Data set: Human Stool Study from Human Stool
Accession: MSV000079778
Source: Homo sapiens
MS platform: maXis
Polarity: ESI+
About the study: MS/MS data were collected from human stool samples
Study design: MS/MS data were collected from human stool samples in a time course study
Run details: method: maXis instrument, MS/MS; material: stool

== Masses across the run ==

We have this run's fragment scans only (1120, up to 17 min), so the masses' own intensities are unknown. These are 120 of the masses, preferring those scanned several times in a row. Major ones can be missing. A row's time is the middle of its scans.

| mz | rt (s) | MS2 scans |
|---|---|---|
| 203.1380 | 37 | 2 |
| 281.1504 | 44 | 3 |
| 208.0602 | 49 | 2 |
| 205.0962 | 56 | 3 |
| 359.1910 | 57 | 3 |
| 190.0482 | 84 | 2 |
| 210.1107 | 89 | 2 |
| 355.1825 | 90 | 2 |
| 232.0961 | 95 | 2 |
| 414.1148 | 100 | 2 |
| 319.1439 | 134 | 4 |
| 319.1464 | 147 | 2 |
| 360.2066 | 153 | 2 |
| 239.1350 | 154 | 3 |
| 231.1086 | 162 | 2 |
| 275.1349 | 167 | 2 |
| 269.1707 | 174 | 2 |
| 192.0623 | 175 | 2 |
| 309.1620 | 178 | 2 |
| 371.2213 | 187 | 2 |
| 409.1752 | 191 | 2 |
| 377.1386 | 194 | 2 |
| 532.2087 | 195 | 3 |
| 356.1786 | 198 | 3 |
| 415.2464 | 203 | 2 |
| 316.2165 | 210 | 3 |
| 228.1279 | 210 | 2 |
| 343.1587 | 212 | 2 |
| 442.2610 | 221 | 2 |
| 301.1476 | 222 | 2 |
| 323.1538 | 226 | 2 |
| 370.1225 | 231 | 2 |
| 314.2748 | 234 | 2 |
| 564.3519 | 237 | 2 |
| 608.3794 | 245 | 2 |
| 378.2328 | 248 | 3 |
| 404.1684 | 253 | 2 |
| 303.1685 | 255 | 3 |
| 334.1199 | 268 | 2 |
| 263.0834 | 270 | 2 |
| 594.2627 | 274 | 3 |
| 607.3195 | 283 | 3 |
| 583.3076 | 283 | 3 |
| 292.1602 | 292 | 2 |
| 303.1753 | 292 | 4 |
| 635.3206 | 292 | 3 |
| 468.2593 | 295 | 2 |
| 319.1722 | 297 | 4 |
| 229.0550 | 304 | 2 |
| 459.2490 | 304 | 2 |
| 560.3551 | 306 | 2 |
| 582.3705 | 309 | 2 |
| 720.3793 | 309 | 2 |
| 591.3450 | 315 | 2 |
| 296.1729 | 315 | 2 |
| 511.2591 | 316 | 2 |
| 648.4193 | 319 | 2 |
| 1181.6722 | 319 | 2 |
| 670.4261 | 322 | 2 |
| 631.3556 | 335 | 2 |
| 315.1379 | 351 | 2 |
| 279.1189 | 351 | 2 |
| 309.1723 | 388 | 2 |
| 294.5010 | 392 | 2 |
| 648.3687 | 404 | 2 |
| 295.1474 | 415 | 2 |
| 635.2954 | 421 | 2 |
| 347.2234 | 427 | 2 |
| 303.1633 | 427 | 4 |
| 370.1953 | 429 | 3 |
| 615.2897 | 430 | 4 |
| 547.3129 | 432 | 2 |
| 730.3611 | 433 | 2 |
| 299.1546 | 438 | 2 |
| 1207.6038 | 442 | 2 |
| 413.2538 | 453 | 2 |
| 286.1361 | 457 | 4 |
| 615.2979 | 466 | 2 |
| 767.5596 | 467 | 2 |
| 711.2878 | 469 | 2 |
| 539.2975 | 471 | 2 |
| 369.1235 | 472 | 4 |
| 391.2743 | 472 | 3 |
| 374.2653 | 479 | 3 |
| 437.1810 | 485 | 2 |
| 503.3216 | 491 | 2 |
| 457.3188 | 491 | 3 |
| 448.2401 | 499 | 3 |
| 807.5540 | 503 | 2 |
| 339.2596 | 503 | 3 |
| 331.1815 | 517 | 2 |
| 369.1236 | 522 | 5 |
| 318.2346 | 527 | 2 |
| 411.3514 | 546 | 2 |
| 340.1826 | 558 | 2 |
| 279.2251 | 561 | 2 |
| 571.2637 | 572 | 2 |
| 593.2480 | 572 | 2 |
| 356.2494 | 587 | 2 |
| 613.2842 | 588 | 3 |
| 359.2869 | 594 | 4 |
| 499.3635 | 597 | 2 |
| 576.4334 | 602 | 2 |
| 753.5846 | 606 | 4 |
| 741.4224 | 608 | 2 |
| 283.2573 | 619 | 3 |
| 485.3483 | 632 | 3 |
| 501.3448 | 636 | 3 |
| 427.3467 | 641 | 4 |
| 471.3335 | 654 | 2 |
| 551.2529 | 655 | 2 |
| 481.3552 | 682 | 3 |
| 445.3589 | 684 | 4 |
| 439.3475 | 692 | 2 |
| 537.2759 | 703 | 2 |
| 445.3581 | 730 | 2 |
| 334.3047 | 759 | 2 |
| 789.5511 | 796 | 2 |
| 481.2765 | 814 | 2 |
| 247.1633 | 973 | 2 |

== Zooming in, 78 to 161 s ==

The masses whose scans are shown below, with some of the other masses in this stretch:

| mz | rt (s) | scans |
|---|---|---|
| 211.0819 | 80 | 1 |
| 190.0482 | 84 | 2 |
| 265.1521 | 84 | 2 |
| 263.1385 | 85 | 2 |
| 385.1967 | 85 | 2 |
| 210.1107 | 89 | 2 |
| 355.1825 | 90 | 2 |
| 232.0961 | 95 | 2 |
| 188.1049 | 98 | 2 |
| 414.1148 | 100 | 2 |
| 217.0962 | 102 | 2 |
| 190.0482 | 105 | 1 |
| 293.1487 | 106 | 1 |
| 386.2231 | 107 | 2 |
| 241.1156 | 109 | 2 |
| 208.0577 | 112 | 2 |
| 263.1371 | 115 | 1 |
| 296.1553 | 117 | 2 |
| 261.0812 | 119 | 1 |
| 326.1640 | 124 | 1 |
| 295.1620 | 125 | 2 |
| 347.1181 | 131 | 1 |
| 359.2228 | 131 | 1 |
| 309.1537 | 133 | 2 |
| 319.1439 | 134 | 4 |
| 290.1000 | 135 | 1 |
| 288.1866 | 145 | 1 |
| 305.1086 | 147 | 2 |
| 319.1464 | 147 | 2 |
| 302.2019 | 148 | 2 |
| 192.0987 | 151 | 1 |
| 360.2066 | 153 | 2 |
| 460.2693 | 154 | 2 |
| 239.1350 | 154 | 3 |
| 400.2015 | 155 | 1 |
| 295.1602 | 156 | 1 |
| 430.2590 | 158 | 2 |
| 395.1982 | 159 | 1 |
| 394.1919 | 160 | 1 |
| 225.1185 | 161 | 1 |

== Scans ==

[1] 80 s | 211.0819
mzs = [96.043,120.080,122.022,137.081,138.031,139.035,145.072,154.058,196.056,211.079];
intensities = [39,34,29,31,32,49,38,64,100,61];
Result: Mass differences fit C2H2O3 to 137.081.

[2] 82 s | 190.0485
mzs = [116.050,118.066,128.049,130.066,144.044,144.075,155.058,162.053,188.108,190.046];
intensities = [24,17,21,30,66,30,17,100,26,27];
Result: Tentative composition C10H8NO3+.
Candidates for C10H7NO3 [M+H]+, with the chance of each: Kynurenic acid, O=C(O)c1cc(=O)c2ccccc2[nH]1: 7%; 8-hydroxy-2-quinolinecarboxylic acid, O=C(O)c1ccc2cccc(O)c2n1: 5%; 3-Indoleglyoxylic acid, O=C(O)C(=O)c1c[nH]c2ccccc12: 4%; 3-Hydroxyquinoline-2-carboxylic acid, O=C(O)c1nc2ccccc2cc1O: 3%; other: 81%
Annotated peaks: m/z 162.053 C9H8NO2+ loss of CO; m/z 144.044 C9H6NO+ loss of CH2O2; m/z 128.049 C9H6N+ loss of CH2O3; m/z 118.066 C8H8N+ loss of C2O3; m/z 116.050 C8H6N+ loss of C2H2O3

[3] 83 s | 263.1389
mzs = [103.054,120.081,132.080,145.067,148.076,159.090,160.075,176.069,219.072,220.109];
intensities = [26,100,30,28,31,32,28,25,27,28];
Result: Tentative formulas, best first: C14H19N2O3+, score 0.46.

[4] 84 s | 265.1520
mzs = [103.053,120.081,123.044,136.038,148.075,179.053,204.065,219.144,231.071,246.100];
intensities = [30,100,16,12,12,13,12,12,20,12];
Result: Ion C14H21N2O3+, likely [M+H]+ of C14H20N2O3; structure open. A better scan would help confirm this.
Annotated peaks: m/z 148.075 C9H10NO+ loss of C5H11NO2; m/z 136.038 C7H6NO2+ loss of C7H15NO; m/z 123.044 C7H7O2+ loss of C7H14N2O; m/z 120.081 C8H10N+ loss of C6H11NO3; m/z 103.053 C8H7+ loss of C6H14N2O3

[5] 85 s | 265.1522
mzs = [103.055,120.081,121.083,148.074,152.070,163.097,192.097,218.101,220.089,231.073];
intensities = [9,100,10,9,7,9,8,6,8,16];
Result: Ion C14H21N2O3+, likely [M+H]+ of C14H20N2O3; structure open. A better scan would help confirm this.
Annotated peaks: m/z 152.070 C8H10NO2+ loss of C6H11NO; m/z 120.081 C8H10N+ loss of C6H11NO3; m/z 103.055 C8H7+ loss of C6H14N2O3

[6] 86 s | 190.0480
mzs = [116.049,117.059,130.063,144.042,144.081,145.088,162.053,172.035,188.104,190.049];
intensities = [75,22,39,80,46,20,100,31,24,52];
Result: Ion formula C10H8NO3+; adduct and structure open. A better scan would help confirm this.

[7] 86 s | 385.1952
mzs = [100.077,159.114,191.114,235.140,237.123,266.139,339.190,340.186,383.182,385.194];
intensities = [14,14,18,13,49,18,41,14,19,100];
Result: Mass differences fit CH2O2 to 339.190. Tentative formulas, best first: C18H29N2O7+, score 0.36.

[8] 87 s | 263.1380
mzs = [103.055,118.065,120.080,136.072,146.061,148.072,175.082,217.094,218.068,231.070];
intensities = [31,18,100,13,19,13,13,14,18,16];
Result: Mass differences fit C2H6O to 217.094. Tentative formulas, best first: C14H19N2O3+, score 0.43.

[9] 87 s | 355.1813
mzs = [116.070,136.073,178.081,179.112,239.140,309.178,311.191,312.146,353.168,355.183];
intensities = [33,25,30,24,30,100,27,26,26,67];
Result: Mass differences fit CO2 to 311.191, CH2O2 to 309.178. Fragments with one fitting formula: 116.070 C5H10NO2+.

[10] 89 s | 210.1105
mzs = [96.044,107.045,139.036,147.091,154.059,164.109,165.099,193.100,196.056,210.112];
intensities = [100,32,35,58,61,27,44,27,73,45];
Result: Tentative composition C11H16NO3+. A better scan would help confirm this. Much of the strong signal is not assigned to this ion.

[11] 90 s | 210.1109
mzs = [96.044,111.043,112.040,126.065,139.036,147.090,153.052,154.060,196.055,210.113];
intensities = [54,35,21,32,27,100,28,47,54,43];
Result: Tentative composition C11H16NO3+. A better scan would help confirm this. Much of the strong signal is not assigned to this ion.

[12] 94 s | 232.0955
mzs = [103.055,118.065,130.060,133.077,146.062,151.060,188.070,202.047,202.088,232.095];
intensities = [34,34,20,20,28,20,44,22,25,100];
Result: Tentative composition C13H14NO3+. A better scan would help confirm this. Much of the strong signal is not assigned to this ion.

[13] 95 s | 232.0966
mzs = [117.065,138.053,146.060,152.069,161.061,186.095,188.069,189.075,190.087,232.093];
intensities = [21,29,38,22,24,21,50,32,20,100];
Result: Mass differences fit C2H2O to 190.087.

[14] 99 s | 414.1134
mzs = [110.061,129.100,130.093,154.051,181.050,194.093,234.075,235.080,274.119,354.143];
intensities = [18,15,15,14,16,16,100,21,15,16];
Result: Tentative formulas, best first: C20H20N3O5S+, score 0.11.

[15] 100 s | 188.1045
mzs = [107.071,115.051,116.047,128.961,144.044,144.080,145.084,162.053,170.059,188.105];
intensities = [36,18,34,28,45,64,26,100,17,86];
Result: Tentative composition C12H14NO+. A better scan would help confirm this. Much of the strong signal is not assigned to this ion.

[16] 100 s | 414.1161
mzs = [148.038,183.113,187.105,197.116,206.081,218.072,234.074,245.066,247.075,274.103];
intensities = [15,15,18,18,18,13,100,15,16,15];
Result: Unassigned.

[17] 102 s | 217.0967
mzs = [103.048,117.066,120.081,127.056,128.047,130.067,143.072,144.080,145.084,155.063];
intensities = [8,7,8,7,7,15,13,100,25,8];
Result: Tentative composition C12H13N2O2+.
Annotated peaks: m/z 144.080 C10H10N+ loss of C2H3NO2; m/z 130.067 C9H8N+ loss of C3H5NO2; m/z 127.056 C10H7+ loss of C2H6N2O2; m/z 120.081 C8H10N+ loss of C4H3NO2; m/z 117.066 C4H9N2O2+ loss of C8H4; m/z 103.048 C3H7N2O2+ loss of C9H6

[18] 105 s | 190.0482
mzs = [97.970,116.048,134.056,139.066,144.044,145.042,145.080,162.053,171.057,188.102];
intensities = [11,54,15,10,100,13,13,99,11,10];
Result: Tentative composition C10H8NO3+.
Annotated peaks: m/z 162.053 C9H8NO2+ loss of CO; m/z 144.044 C9H6NO+ loss of CH2O2; m/z 116.048 C8H6N+ loss of C2H2O3

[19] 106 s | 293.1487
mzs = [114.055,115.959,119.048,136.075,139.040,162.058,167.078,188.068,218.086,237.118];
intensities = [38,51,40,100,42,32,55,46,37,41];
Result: Tentative composition C15H21N2O4+. A better scan would help confirm this. Much of the strong signal is not assigned to this ion.

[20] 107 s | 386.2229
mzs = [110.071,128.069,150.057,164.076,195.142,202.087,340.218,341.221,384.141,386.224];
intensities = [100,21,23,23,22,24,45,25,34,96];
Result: Mass differences fit CH2O2 to 340.218.

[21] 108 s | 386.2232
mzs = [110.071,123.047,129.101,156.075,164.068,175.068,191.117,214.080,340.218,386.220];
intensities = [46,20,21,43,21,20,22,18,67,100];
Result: Mass differences fit CH2O2 to 340.218.

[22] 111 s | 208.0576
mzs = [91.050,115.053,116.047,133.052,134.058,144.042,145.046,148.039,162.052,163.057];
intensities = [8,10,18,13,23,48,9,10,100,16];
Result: Tentative composition C8H11NNaO4+.
Annotated peaks: m/z 162.052 C7H9NNaO2+ loss of CH2O2; m/z 148.039 C8H6NO2+; m/z 144.042 C7H7NNaO+ loss of CH2O2 + H2O; m/z 134.058 C6H9NNaO+ loss of C2H2O3; m/z 116.047 C6H7NNa+ loss of C2H4O4

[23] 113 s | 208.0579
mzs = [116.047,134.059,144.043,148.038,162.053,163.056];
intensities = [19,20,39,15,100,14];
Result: Ion C10H10NO4+, likely [M+H]+ of C10H9NO4; structure open. Class: Indoles and derivatives.
Candidates for C10H9NO4 [M+H]+, with the chance of each: 2-(7-hydroxy-2-oxo-1,3-dihydroindol-3-yl)acetic acid, O=C(O)CC1C(=O)Nc2c(O)cccc21: 14%; 2-(6-hydroxy-2-oxo-1,3-dihydroindol-3-yl)acetic acid, O=C(O)CC1C(=O)Nc2cc(O)ccc21: 5%; 2-(5-hydroxy-2-oxo-1,3-dihydroindol-3-yl)acetic acid, O=C(O)CC1C(=O)Nc2ccc(O)cc21 (in silico): 3%; other: 78%
Annotated peaks: m/z 162.053 C9H8NO2+ loss of CH2O2; m/z 148.038 C8H6NO2+ loss of C2H4O2; m/z 134.059 C8H8NO+ loss of C2H2O3

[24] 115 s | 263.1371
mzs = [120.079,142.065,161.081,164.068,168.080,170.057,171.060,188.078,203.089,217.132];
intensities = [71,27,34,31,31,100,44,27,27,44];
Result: Tentative composition C14H19N2O3+. A better scan would help confirm this. Much of the strong signal is not assigned to this ion.

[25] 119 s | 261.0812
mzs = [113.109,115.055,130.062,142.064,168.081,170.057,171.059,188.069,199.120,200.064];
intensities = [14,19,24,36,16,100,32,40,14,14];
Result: Tentative composition C11H14N2NaO4+. A better scan would help confirm this.
Annotated peaks: m/z 170.057 C9H9NNaO+ loss of C2H5NO3; m/z 130.062 C7H9NNa+ loss of C4H5NO4; m/z 115.055 C9H7+ loss of C2H7N2NaO4

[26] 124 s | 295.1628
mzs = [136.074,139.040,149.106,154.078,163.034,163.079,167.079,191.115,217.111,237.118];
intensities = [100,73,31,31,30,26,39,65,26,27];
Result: Tentative composition C15H23N2O4+. A better scan would help confirm this.

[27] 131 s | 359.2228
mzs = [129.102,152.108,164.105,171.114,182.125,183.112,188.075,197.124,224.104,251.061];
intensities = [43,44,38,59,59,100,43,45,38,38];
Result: No confident match or formula.

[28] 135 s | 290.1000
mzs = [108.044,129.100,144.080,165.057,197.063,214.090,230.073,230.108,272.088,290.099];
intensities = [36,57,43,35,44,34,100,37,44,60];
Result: Tentative composition C15H16NO5+. A better scan would help confirm this. Much of the strong signal is not assigned to this ion.

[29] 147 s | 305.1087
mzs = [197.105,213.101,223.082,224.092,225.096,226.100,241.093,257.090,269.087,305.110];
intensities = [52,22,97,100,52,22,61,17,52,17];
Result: Mass differences fit 2 H2O to 269.087, CH2O2 + H2O to 241.093.

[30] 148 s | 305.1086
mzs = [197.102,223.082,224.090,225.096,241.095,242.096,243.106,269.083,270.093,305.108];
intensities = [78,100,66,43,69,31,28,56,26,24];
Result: Mass differences fit CH2O2 + H2O to 241.095.

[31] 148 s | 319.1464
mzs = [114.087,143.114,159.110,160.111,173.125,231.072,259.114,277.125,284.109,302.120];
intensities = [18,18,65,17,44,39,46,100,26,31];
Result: Mass differences fit NH3 to 302.120, H2O + NH3 to 284.109. Tentative formulas, best first: C17H23N2O2S+, score 0.59. The first would be C17H22N2O2S as [M+H]+. If C17H23N2O2S+: fragment formulas: 302.120 C17H20NO2S+, 284.109 C17H18NOS+, 277.125 C16H21O2S+, 259.114 C16H19OS+.

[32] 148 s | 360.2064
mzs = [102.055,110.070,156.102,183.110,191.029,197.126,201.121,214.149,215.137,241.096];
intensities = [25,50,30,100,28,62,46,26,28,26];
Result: Mass differences fit C6H10O4 to 214.149. Fragments with one fitting formula: 102.055 C4H8NO2+.

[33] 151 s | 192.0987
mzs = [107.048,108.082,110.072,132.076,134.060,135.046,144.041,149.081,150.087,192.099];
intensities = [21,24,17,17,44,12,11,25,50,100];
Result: Mass differences fit C2H2O to 150.087. Fragments with one fitting formula: 108.082 C7H10N+.

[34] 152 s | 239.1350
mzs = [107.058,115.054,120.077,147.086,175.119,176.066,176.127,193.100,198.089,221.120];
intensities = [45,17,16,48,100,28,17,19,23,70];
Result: Mass differences fit CH2O2 + H2O to 175.119.

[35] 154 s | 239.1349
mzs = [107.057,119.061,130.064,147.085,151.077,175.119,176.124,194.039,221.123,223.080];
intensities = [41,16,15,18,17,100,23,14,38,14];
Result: Mass differences fit H2O to 221.123, CH2O2 + H2O to 175.119. Tentative formulas, best first: C7H19N4O5+, score 0.09.

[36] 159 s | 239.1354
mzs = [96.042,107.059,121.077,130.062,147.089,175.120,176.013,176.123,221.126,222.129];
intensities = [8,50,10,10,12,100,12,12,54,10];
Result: Mass differences fit H2O to 221.126, CH2O2 + H2O to 175.120. Tentative formulas, best first: C7H19N4O5+, score 0.60. The first would be C7H18N4O5 as [M+H]+. If C7H19N4O5+: peaks explained: 221.126 C7H17N4O4+, 175.120 C6H15N4O2+, 130.062 C4H8N3O2+.

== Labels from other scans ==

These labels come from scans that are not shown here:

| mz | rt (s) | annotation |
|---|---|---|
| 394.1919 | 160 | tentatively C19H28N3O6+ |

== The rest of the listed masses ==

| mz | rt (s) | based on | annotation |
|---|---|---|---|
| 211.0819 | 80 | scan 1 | not assigned |
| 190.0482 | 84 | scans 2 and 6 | tentatively C10H8NO3+ |
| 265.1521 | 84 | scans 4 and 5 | probably C14H20N2O3 [M+H]+ |
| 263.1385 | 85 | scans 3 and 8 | not assigned |
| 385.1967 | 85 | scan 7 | not assigned |
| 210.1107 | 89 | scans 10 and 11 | tentatively C11H16NO3+ (the spectrum may be mixed) |
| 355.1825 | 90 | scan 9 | not assigned |
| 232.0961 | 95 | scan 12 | tentatively C13H14NO3+ (the spectrum may be mixed) |
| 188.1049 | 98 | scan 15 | tentatively C12H14NO+ (the spectrum may be mixed) |
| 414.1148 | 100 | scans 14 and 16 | not assigned |
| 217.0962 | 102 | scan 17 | tentatively C12H13N2O2+ |
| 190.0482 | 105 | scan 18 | tentatively C10H8NO3+ |
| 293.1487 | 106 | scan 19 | tentatively C15H21N2O4+ (the spectrum may be mixed) |
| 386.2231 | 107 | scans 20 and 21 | not assigned |
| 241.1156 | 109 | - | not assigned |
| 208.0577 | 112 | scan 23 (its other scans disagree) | probably C10H9NO4 [M+H]+ |
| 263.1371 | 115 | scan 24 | tentatively C14H19N2O3+ (the spectrum may be mixed) |
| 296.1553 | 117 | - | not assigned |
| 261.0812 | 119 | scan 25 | tentatively C11H14N2NaO4+ |
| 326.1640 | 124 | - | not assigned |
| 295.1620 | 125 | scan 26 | tentatively C15H23N2O4+ |
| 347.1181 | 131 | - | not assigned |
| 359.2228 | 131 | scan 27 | not assigned |
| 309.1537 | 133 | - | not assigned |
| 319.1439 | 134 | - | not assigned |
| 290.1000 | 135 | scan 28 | tentatively C15H16NO5+ (the spectrum may be mixed) |
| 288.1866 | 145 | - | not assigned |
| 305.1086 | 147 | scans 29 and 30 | not assigned |
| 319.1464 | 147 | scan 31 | not assigned |
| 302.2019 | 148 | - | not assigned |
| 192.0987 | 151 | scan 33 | not assigned |
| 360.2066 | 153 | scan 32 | not assigned |
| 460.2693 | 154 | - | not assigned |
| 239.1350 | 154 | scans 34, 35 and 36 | not assigned |
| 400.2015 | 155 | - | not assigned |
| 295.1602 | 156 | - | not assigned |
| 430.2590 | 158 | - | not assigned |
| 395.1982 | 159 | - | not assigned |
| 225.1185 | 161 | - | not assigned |